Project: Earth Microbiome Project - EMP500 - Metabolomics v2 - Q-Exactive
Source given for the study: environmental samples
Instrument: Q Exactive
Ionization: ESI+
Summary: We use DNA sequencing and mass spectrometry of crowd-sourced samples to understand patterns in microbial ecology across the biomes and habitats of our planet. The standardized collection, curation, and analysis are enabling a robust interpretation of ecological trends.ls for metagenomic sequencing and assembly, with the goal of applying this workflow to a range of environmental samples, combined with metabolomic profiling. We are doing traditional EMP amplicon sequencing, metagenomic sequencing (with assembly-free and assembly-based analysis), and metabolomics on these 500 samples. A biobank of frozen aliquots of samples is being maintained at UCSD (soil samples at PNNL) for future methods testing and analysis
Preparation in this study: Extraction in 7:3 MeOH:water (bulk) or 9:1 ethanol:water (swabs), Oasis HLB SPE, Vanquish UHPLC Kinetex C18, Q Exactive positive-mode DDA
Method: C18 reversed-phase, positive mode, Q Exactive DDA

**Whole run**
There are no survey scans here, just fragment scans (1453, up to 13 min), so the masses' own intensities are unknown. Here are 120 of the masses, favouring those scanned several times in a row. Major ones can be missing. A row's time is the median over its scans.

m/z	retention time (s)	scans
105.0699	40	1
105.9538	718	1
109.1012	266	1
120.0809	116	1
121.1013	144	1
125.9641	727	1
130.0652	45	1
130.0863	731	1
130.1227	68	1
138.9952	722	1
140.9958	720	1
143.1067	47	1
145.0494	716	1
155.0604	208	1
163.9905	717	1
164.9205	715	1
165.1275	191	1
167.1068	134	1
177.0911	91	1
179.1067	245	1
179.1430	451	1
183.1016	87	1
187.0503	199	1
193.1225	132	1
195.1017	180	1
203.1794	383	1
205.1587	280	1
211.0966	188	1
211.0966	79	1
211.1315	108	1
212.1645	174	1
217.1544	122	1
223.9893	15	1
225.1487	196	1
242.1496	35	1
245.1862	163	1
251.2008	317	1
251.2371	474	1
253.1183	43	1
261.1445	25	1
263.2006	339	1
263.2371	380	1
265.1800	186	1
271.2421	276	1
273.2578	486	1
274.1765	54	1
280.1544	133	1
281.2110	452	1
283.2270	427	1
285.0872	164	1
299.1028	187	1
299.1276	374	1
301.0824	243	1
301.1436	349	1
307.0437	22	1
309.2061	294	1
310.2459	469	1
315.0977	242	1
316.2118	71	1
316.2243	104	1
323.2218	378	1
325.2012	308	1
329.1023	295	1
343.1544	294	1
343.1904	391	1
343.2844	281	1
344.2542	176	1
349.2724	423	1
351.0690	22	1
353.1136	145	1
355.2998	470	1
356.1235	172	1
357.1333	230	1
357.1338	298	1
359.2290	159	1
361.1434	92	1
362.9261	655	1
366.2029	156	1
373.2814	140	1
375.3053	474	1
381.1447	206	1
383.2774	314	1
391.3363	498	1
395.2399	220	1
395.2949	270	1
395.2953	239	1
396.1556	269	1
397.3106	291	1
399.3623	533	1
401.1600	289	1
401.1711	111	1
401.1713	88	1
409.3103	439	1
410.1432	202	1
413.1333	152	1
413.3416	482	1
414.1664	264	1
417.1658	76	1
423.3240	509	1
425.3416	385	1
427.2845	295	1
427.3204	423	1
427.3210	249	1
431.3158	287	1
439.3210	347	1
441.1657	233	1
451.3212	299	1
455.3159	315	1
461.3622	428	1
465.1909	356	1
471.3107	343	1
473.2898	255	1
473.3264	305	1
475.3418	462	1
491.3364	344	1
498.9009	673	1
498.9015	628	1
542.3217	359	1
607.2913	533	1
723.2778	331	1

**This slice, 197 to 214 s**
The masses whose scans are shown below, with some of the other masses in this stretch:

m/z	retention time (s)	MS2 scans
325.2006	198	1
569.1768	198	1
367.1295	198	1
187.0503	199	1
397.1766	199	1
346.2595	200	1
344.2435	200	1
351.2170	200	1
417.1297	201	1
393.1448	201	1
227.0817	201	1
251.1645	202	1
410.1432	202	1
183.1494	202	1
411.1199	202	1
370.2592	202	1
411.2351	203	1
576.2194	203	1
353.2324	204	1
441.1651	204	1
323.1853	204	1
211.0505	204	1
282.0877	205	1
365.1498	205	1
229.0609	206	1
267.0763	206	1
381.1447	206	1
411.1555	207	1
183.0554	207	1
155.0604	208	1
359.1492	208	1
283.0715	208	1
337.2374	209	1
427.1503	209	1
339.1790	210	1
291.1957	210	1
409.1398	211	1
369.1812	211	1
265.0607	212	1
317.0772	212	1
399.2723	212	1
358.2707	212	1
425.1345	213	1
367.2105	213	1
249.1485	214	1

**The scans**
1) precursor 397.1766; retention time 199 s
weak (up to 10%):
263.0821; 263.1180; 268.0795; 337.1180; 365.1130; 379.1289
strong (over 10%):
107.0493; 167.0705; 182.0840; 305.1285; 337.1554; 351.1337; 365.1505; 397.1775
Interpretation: Tentative composition C22H25N2O5+.
Peak assignments:
  397.1775: C22H25N2O5+ precursor
  365.1505: C21H21N2O4+
  351.1337: C20H19N2O4+
  337.1554: C20H21N2O3+
  337.1180: C19H17N2O4+
  305.1285: C19H17N2O2+
  263.1180: C17H15N2O+
  263.0821: C16H11N2O2+
  182.0840: C12H10N2+•
  167.0705: C9H11O3+
  107.0493: C7H7O+

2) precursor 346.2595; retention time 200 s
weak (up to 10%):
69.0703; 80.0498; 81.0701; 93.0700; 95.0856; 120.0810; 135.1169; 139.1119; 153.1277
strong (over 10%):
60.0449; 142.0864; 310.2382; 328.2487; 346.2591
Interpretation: Ion C18H36NO5+, likely [M+H]+ of C18H35NO5; structure open.
Peak assignments:
  346.2591: C18H36NO5+ precursor
  328.2487: C18H34NO4+
  310.2382: C18H32NO3+
  153.1277: C10H17O+
  142.0864: C7H12NO2+
  139.1119: C9H15O+
  120.0810: C8H10N+
  95.0856: C7H11+
  93.0700: C7H9+
  81.0701: C6H9+
  80.0498: C5H6N+
  69.0703: C5H9+
  60.0449: C2H6NO+

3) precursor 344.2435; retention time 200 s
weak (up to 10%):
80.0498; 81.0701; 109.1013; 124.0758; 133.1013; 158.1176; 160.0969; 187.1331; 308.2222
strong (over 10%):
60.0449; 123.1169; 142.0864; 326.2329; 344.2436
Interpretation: Ion C18H34NO5+, likely [M+H]+ of C18H33NO5; structure open.
Peak assignments:
  344.2436: C18H34NO5+ precursor
  326.2329: C18H32NO4+
  308.2222: C18H30NO3+
  187.1331: C10H19O3+
  160.0969: C7H14NO3+
  158.1176: C8H16NO2+
  142.0864: C7H12NO2+
  124.0758: C7H10NO+
  123.1169: C9H15+
  109.1013: C8H13+
  81.0701: C6H9+
  80.0498: C5H6N+
  60.0449: C2H6NO+

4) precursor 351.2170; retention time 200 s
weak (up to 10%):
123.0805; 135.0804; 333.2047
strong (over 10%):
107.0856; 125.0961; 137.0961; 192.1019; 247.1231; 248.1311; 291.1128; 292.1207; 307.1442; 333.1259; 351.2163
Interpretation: Ion formula C20H31O5+; adduct and structure open.

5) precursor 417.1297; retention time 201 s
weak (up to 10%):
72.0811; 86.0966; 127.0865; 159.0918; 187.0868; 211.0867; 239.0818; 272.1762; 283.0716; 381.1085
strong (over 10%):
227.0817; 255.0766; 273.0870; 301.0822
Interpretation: Ion C20H21N2O8+, likely [M+H]+ of C20H20N2O8; structure open.
Peak assignments:
  301.0822: C15H13N2O5+
  283.0716: C15H11N2O4+
  273.0870: C14H13N2O4+
  255.0766: C14H11N2O3+
  239.0818: C14H11N2O2+
  227.0817: C13H11N2O2+
  211.0867: C13H11N2O+
  159.0918: C10H11N2+
  127.0865: C6H11N2O+
  86.0966: C5H12N+

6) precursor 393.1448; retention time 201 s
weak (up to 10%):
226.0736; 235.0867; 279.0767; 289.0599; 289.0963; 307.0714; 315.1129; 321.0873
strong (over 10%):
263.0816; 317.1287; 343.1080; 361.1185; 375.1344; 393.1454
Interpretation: Ion formula C22H21N2O5+; adduct and structure open.
Peak assignments:
  393.1454: C22H21N2O5+ precursor
  375.1344: C22H19N2O4+
  361.1185: C21H17N2O4+
  343.1080: C21H15N2O3+
  317.1287: C20H17N2O2+
  315.1129: C20H15N2O2+
  307.0714: C17H11N2O4+
  263.0816: C16H11N2O2+
  235.0867: C15H11N2O+

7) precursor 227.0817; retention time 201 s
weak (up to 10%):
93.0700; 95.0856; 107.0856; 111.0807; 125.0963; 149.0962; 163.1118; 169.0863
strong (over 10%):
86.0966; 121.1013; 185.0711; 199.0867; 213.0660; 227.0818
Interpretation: Ion C13H11N2O2+, likely [M+H]+ of C13H10N2O2; structure open.
Peak assignments:
  227.0818: C13H11N2O2+ precursor
  213.0660: C12H9N2O2+
  199.0867: C12H11N2O+
  185.0711: C11H9N2O+
Ranked candidates for C13H10N2O2 [M+H]+:
  methyl 9H-pyrido[3,4-b]indole-3-carboxylate, COC(=O)c1cc2c(cn1)[nH]c1ccccc12 (0.42)
  COC(=O)c1nccc2c1[nH]c1ccccc12 (0.16)
  methyl 1H-benzo[f]benzimidazole-2-carboxylate, COC(=O)c1nc2cc3ccccc3cc2[nH]1 (0.04)
  none of these (0.38)

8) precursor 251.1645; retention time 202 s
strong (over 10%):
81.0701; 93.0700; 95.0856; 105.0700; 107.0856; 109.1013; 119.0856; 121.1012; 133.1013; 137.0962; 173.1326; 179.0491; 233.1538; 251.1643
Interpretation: Ion formula C15H23O3+; adduct and structure open.
Peak assignments:
  251.1643: C15H23O3+ precursor
  233.1538: C15H21O2+
  173.1326: C13H17+
  137.0962: C9H13O+
  119.0856: C9H11+
  109.1013: C8H13+
  107.0856: C8H11+
  105.0700: C8H9+
  95.0856: C7H11+
  93.0700: C7H9+
  81.0701: C6H9+

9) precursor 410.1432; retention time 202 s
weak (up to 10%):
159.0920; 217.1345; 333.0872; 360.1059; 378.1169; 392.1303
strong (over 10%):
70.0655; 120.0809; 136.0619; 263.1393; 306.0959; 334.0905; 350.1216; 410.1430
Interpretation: Neutral losses: CH4O to 378.1169, C2H4O2 to 350.1216. Small ions: 159.0920 C10H11N2+, 136.0619 C5H6N5+, 120.0809 C8H10N+, 70.0655 C4H8N+. Formula: undetermined. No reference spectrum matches.

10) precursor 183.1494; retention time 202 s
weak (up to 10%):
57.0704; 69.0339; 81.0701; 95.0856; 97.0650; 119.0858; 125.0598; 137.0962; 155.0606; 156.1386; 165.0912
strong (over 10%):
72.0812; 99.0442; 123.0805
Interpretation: Ion C10H19N2O+, likely [M+H]+ of C10H18N2O; structure open.
Peak assignments:
  156.1386: C9H18NO+
  137.0962: C9H13O+
  123.0805: C8H11O+
  119.0858: C9H11+
  95.0856: C7H11+
  81.0701: C6H9+
  72.0812: C4H10N+
  69.0339: C4H5O+
  57.0704: C4H9+

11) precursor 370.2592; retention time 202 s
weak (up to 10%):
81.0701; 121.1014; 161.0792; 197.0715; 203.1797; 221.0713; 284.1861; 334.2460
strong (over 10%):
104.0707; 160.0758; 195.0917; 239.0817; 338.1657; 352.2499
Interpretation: Ion formula C20H36NO5+; adduct and structure open.
Peak assignments:
  284.1861: C15H26NO4+
  203.1797: C15H23+
  160.0758: C10H10NO+
  104.0707: C4H10NO2+
  81.0701: C6H9+

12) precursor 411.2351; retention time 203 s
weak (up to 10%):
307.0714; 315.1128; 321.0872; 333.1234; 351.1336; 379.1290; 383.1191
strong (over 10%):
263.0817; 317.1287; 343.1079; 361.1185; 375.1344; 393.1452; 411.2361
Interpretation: Tentative composition C18H31N6O5+. This scan alone may not settle the call. Much of the strong signal is not assigned to this ion.

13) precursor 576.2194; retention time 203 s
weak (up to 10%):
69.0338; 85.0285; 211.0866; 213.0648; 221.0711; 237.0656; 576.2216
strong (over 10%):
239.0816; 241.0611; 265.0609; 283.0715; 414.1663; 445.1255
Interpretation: Neutral losses: C6H10O5 to 414.1663. Formula candidates: C27H34N3O11+ 0.25. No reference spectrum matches.

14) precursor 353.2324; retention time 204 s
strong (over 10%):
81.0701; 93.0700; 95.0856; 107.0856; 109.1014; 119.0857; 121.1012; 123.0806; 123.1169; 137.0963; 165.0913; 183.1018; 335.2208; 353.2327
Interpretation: Ion C20H33O5+, likely [M+H]+ of C20H32O5; structure open.
Peak assignments:
  353.2327: C20H33O5+ precursor
  335.2208: C20H31O4+
  183.1018: C10H15O3+
  165.0913: C10H13O2+
  137.0963: C9H13O+
  123.1169: C9H15+
  123.0806: C8H11O+
  119.0857: C9H11+
  109.1014: C8H13+
  107.0856: C8H11+
  95.0856: C7H11+
  93.0700: C7H9+
  81.0701: C6H9+
Ranked candidates for C20H32O5 [M+H]+:
  Neorustmicin D, CCC1OC(=O)C(C)C(O)C(=O)CC(C)=CC(C)C(O)C(C)=CC1C (0.07)
  Narbonolide, CCC1OC(=O)C(C)C(=O)C(C)C(O)C(C)CC(C)C(=O)C=CC1C (0.07)
  none of these (0.86)

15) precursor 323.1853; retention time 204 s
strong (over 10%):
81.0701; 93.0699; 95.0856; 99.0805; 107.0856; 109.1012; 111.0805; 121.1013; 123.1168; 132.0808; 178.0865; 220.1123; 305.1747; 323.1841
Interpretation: Tentative composition C18H27O5+.
Peak assignments:
  323.1841: C18H27O5+ precursor
  305.1747: C18H25O4+
  123.1168: C9H15+
  111.0805: C7H11O+
  109.1012: C8H13+
  107.0856: C8H11+
  99.0805: C6H11O+
  95.0856: C7H11+
  93.0699: C7H9+
  81.0701: C6H9+

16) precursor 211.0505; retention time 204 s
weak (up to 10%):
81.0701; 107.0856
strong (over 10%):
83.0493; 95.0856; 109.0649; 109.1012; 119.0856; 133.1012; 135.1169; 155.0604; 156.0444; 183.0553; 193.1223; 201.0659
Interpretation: Ion C12H7N2O2+, likely [M+H]+ of C12H6N2O2; structure open. Much of the strong signal is not assigned to this ion.

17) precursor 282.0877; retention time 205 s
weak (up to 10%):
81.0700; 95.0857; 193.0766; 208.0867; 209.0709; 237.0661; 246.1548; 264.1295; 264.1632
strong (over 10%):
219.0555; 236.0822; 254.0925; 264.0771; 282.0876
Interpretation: Ion C15H12N3O3+, likely [M+H]+ of C15H11N3O3; structure open.
Peak assignments:
  282.0876: C15H12N3O3+ precursor
  264.0771: C15H10N3O2+
  254.0925: C14H12N3O2+
  237.0661: C14H9N2O2+
  236.0822: C14H10N3O+
  209.0709: C13H9N2O+
  208.0867: C13H10N3+
  193.0766: C13H9N2+
Ranked candidates for C15H11N3O3 [M+H]+:
  O=C(O)c1cnc2c(c1)CC1(C2)C(=O)Nc2ncccc21 (0.07)
  O=C(O)c1cc2c(cn1)CC1(C2)C(=O)Nc2ncccc21 (0.04)
  NC(=O)C=Cc1nc(C(=O)O)cc2c1[nH]c1ccccc12 (in silico) (0.04)
  none of these (0.85)

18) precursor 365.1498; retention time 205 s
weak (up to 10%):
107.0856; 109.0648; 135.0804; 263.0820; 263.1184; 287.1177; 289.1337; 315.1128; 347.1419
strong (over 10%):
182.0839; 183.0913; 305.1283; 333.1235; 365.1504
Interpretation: Ion C21H21N2O4+, likely [M+H]+ of C21H20N2O4; structure open.
Peak assignments:
  365.1504: C21H21N2O4+ precursor
  333.1235: C20H17N2O3+
  315.1128: C20H15N2O2+
  305.1283: C19H17N2O2+
  289.1337: C19H17N2O+
  287.1177: C19H15N2O+
  263.1184: C17H15N2O+
  263.0820: C16H11N2O2+
  183.0913: C12H11N2+
  182.0839: C12H10N2+•
  135.0804: C9H11O+
  109.0648: C7H9O+
  107.0856: C8H11+

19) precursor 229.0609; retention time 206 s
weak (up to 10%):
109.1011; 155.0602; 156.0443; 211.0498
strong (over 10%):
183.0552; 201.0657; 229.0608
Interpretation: Ion C12H9N2O3+, likely [M+H]+ of C12H8N2O3; structure open.
Peak assignments:
  229.0608: C12H9N2O3+ precursor
  201.0657: C11H9N2O2+
  183.0552: C11H7N2O+
  155.0602: C10H7N2+
Ranked candidates for C12H8N2O3 [M+H]+:
  1-hydroxy-9H-pyrido[3,4-b]indole-3-carboxylic acid, O=C(O)c1cc2c([nH]c3ccccc32)c(O)n1 (0.15)
  4-oxo-1,5-dihydropyrido[3,2-b]indole-2-carboxylic acid, O=C(O)c1cc(=O)c2[nH]c3ccccc3c2[nH]1 (0.03)
  none of these (0.82)

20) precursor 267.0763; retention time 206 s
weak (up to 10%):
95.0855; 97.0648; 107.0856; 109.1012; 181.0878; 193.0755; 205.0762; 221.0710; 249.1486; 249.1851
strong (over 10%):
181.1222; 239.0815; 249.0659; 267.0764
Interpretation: Ion C15H11N2O3+, likely [M+H]+ of C15H10N2O3; structure open.
Peak assignments:
  267.0764: C15H11N2O3+ precursor
  249.0659: C15H9N2O2+
  239.0815: C14H11N2O2+
  221.0710: C14H9N2O+
  205.0762: C14H9N2+
  193.0755: C13H9N2+

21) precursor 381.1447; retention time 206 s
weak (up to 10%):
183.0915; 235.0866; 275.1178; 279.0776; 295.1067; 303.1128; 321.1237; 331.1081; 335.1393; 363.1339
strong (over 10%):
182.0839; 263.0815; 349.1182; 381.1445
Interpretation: Ion C21H21N2O5+, likely [M+H]+ of C21H20N2O5; structure open.
Peak assignments:
  381.1445: C21H21N2O5+ precursor
  363.1339: C21H19N2O4+
  349.1182: C20H17N2O4+
  335.1393: C20H19N2O3+
  331.1081: C20H15N2O3+
  321.1237: C19H17N2O3+
  303.1128: C19H15N2O2+
  275.1178: C18H15N2O+
  263.0815: C16H11N2O2+
  235.0866: C15H11N2O+
  183.0915: C12H11N2+
  182.0839: C12H10N2+•
Ranked candidates for C21H20N2O5 [M+H]+:
  COC(=O)C1=COC(C)C(C(=O)O)C1Cc1nccc2c1[nH]c1ccccc12 (in silico) (0.14)
  none of these (0.86)

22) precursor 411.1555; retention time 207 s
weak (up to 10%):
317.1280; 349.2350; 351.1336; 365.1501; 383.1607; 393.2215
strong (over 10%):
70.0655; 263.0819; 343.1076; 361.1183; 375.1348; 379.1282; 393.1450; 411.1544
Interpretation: Ion formula C22H23N2O6+; adduct and structure open.
Peak assignments:
  411.1544: C22H23N2O6+ precursor
  393.1450: C22H21N2O5+
  383.1607: C21H23N2O5+
  379.1282: C21H19N2O5+
  375.1348: C22H19N2O4+
  365.1501: C21H21N2O4+
  361.1183: C21H17N2O4+
  351.1336: C20H19N2O4+
  343.1076: C21H15N2O3+
  317.1280: C20H17N2O2+
  263.0819: C16H11N2O2+
  70.0655: C4H8N+

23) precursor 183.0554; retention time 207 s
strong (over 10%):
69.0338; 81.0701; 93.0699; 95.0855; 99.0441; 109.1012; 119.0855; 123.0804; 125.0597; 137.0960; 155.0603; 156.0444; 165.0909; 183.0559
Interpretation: Tentative composition C11H7N2O+. Possibly formed in the source.

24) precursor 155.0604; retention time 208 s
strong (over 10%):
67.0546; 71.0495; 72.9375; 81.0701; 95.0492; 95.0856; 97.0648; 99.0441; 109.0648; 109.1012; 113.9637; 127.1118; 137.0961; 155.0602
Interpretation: Tentative composition C10H7N2+. Possibly formed in the source. Much of the strong signal is not assigned to this ion.

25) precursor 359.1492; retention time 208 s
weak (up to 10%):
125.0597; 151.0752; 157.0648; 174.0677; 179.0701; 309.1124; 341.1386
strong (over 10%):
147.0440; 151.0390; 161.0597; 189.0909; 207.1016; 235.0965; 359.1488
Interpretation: Tentatively COc1cc(C(=O)C(C)C(C)C(=O)c2ccc(O)c(OC)c2)ccc1O or a related isomer (C20H22O6, [M+H]+).
Peak assignments:
  359.1488: C20H23O6+ precursor
  309.1124: C19H17O4+
  235.0965: C13H15O4+
  207.1016: C12H15O3+
  189.0909: C12H13O2+
  179.0701: C10H11O3+
  161.0597: C10H9O2+
  151.0752: C9H11O2+
  151.0390: C8H7O3+
  147.0440: C9H7O2+
  125.0597: C7H9O2+
Ranked candidates for C20H22O6 [M+H]+:
  COc1cc(C(=O)C(C)C(C)C(=O)c2ccc(O)c(OC)c2)ccc1O (0.31)
  COc1cc(C(=O)C2COC(c3ccc(O)c(OC)c3)C2C)ccc1O (0.03)
  none of these (0.66)

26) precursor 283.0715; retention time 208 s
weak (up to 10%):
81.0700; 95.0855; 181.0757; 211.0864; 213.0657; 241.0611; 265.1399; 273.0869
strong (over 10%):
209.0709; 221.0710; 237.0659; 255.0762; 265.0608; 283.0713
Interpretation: Ion C15H11N2O4+, likely [M+H]+ of C15H10N2O4; structure open.
Peak assignments:
  283.0713: C15H11N2O4+ precursor
  265.0608: C15H9N2O3+
  255.0762: C14H11N2O3+
  241.0611: C13H9N2O3+
  237.0659: C14H9N2O2+
  221.0710: C14H9N2O+
  213.0657: C12H9N2O2+
  211.0864: C13H11N2O+
  209.0709: C13H9N2O+
  181.0757: C12H9N2+

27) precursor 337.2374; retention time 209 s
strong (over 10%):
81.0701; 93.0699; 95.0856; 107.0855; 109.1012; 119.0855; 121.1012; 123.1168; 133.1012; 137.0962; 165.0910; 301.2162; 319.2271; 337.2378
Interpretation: Ion formula C20H33O4+; adduct and structure open.
Peak assignments:
  337.2378: C20H33O4+ precursor
  319.2271: C20H31O3+
  301.2162: C20H29O2+
  165.0910: C10H13O2+
  137.0962: C9H13O+
  123.1168: C9H15+
  119.0855: C9H11+
  109.1012: C8H13+
  107.0855: C8H11+
  95.0856: C7H11+
  93.0699: C7H9+
  81.0701: C6H9+

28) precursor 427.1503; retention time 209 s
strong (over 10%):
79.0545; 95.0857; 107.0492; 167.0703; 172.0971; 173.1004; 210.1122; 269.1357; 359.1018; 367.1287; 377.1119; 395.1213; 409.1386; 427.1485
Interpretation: Ion formula C22H23N2O7+; adduct and structure open. Another ion of the same compound would help confirm this.
Peak assignments:
  427.1485: C22H23N2O7+ precursor
  409.1386: C22H21N2O6+
  367.1287: C20H19N2O5+
  359.1018: C21H15N2O4+
  210.1122: C11H16NO3+
  172.0971: C8H14NO3+
  167.0703: C9H11O3+
  107.0492: C7H7O+
  95.0857: C7H11+
  79.0545: C6H7+

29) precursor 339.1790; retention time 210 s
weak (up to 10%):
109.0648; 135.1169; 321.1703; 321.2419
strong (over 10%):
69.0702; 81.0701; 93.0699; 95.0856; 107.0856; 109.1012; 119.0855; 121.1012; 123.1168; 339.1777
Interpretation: Tentative composition C16H28NaO6+. Another ion of the same compound would help confirm this.
Peak assignments:
  339.1777: C16H28NaO6+ precursor
  123.1168: C9H15+
  119.0855: C9H11+
  109.1012: C8H13+
  109.0648: C7H9O+
  107.0856: C8H11+
  95.0856: C7H11+
  93.0699: C7H9+
  81.0701: C6H9+
  69.0702: C5H9+

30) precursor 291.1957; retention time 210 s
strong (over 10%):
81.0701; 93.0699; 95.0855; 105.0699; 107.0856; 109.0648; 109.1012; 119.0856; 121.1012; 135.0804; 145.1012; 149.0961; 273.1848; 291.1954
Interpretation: Ion formula C18H27O3+; adduct and structure open.
Peak assignments:
  291.1954: C18H27O3+ precursor
  273.1848: C18H25O2+
  149.0961: C10H13O+
  135.0804: C9H11O+
  119.0856: C9H11+
  109.1012: C8H13+
  109.0648: C7H9O+
  107.0856: C8H11+
  105.0699: C8H9+
  95.0855: C7H11+
  93.0699: C7H9+
  81.0701: C6H9+

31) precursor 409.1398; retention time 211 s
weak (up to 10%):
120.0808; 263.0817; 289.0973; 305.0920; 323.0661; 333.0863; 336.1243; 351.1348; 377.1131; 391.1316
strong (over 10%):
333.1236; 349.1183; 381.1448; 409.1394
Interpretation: Ion formula C22H21N2O6+; adduct and structure open.
Peak assignments:
  409.1394: C22H21N2O6+ precursor
  381.1448: C21H21N2O5+
  377.1131: C21H17N2O5+
  351.1348: C20H19N2O4+
  349.1183: C20H17N2O4+
  336.1243: C20H18NO4+
  333.1236: C20H17N2O3+
  333.0863: C19H13N2O4+
  323.0661: C17H11N2O5+
  305.0920: C18H13N2O3+
  289.0973: C18H13N2O2+
  263.0817: C16H11N2O2+
  120.0808: C8H10N+

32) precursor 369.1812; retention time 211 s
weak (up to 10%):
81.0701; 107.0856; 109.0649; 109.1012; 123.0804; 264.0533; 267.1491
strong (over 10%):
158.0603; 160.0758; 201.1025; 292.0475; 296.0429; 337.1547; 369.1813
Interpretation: [M+H]+ of C21H24N2O4; best candidate, uncertain: Mitraphylline, COC(=O)C1=COC(C)C2CN3CCC4(C(=O)Nc5ccccc54)C3CC12.
Peak assignments:
  369.1813: C21H25N2O4+ precursor
  337.1547: C20H21N2O3+
  267.1491: C17H19N2O+
  201.1025: C12H13N2O+
  160.0758: C10H10NO+
  158.0603: C10H8NO+
  123.0804: C8H11O+
  109.1012: C8H13+
  109.0649: C7H9O+
  107.0856: C8H11+
  81.0701: C6H9+
Ranked candidates for C21H24N2O4 [M+H]+:
  Mitraphylline, COC(=O)C1=COC(C)C2CN3CCC4(C(=O)Nc5ccccc54)C3CC12 (0.56)
  18,19-dehydrocorynoxinic acid B, C=CC1CN2CCC3(C(=O)Nc4ccccc43)C2CC1C(=COC)C(=O)O (0.16)
  COC(=O)C1=COC(C)C2CN3CCC4(Nc5ccccc5C4=O)C3CC12 (0.07)
  none of these (0.21)

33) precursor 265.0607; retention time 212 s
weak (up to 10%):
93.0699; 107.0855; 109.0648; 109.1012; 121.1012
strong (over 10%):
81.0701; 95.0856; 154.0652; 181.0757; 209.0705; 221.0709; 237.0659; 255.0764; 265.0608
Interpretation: Comes out with scan 26, and together they fit one molecule, C15H10N2O4, as [M+H]+ there and [M+H-H2O]+ here. That would make the ion C15H9N2O3+.
Peak assignments:
  265.0608: C15H9N2O3+ precursor
  237.0659: C14H9N2O2+
  221.0709: C14H9N2O+
  209.0705: C13H9N2O+
  181.0757: C12H9N2+

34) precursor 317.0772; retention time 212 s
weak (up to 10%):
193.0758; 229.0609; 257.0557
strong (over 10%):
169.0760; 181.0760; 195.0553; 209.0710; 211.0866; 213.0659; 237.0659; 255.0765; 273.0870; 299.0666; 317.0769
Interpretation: Tentative composition C15H13N2O6+.
Peak assignments:
  317.0769: C15H13N2O6+ precursor
  299.0666: C15H11N2O5+
  273.0870: C14H13N2O4+
  257.0557: C13H9N2O4+
  255.0765: C14H11N2O3+
  237.0659: C14H9N2O2+
  229.0609: C12H9N2O3+
  213.0659: C12H9N2O2+
  211.0866: C13H11N2O+
  209.0710: C13H9N2O+
  195.0553: C12H7N2O+
  193.0758: C13H9N2+
  181.0760: C12H9N2+
  169.0760: C11H9N2+

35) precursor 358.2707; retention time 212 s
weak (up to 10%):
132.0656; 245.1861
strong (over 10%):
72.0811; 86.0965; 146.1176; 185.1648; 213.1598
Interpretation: Ion C18H36N3O4+, likely [M+H]+ of C18H35N3O4; structure open. Likely class: Polypeptides.
Peak assignments:
  245.1861: C12H25N2O3+
  213.1598: C11H21N2O2+
  185.1648: C10H21N2O+
  146.1176: C7H16NO2+
  86.0965: C5H12N+
  72.0811: C4H10N+

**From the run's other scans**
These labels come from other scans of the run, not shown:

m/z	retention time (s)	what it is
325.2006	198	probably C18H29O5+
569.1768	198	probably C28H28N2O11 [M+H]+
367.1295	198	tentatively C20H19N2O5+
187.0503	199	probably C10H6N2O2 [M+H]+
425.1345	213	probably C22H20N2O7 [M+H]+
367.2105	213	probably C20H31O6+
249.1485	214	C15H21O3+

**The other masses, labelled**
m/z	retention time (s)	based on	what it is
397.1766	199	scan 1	tentatively C22H25N2O5+
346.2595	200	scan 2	probably C18H35NO5 [M+H]+
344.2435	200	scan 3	probably C18H33NO5 [M+H]+
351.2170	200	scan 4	probably C20H31O5+
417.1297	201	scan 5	probably C20H20N2O8 [M+H]+
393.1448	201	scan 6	C22H21N2O5+
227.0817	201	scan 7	probably C13H10N2O2 [M+H]+
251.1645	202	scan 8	C15H23O3+
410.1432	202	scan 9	no label
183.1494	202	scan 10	probably C10H18N2O [M+H]+
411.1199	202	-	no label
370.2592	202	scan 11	C20H36NO5+
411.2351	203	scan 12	tentatively C18H31N6O5+ (the spectrum may be mixed)
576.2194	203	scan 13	no label
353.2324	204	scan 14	probably C20H32O5 [M+H]+
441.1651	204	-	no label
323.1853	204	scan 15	tentatively C18H27O5+
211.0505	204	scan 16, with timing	probably [M+H-H2O]+ of the molecule that gives 229.0609 (C12H8N2O3)
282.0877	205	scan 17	probably C15H11N3O3 [M+H]+
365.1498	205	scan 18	probably C21H20N2O4 [M+H]+
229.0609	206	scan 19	probably C12H8N2O3 [M+H]+
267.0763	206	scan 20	probably C15H10N2O3 [M+H]+
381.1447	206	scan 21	probably C21H20N2O5 [M+H]+
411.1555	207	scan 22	C22H23N2O6+
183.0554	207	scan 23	tentatively C11H7N2O+
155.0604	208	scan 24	tentatively C10H7N2+ (the spectrum may be mixed)
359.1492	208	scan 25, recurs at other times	tentatively COc1cc(C(=O)C(C)C(C)C(=O)c2ccc(O)c(OC)c2)ccc1O or an isomer, C20H22O6 [M+H]+ (perhaps background, or a peak's tail)
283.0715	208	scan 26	probably C15H10N2O4 [M+H]+
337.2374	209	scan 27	C20H33O4+
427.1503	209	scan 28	probably C22H23N2O7+
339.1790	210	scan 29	tentatively C16H28NaO6+
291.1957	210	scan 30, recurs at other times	C18H27O3+ (perhaps background, or a peak's tail)
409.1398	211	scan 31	C22H21N2O6+
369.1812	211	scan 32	tentatively Mitraphylline, C21H24N2O4 [M+H]+
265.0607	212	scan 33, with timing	probably [M+H-H2O]+ of the molecule that gives 283.0715 (C15H10N2O4)
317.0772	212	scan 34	tentatively C15H13N2O6+
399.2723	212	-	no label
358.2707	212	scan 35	probably C18H35N3O4 [M+H]+

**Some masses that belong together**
- At 206 s, 2 masses probably come from one molecule, C12H8N2O3: 229.0609 [M+H]+ and 211.0505 [M+H-H2O]+.
- At 208 s, 2 masses probably come from one molecule, C15H10N2O4: 283.0715 [M+H]+ and 265.0607 [M+H-H2O]+.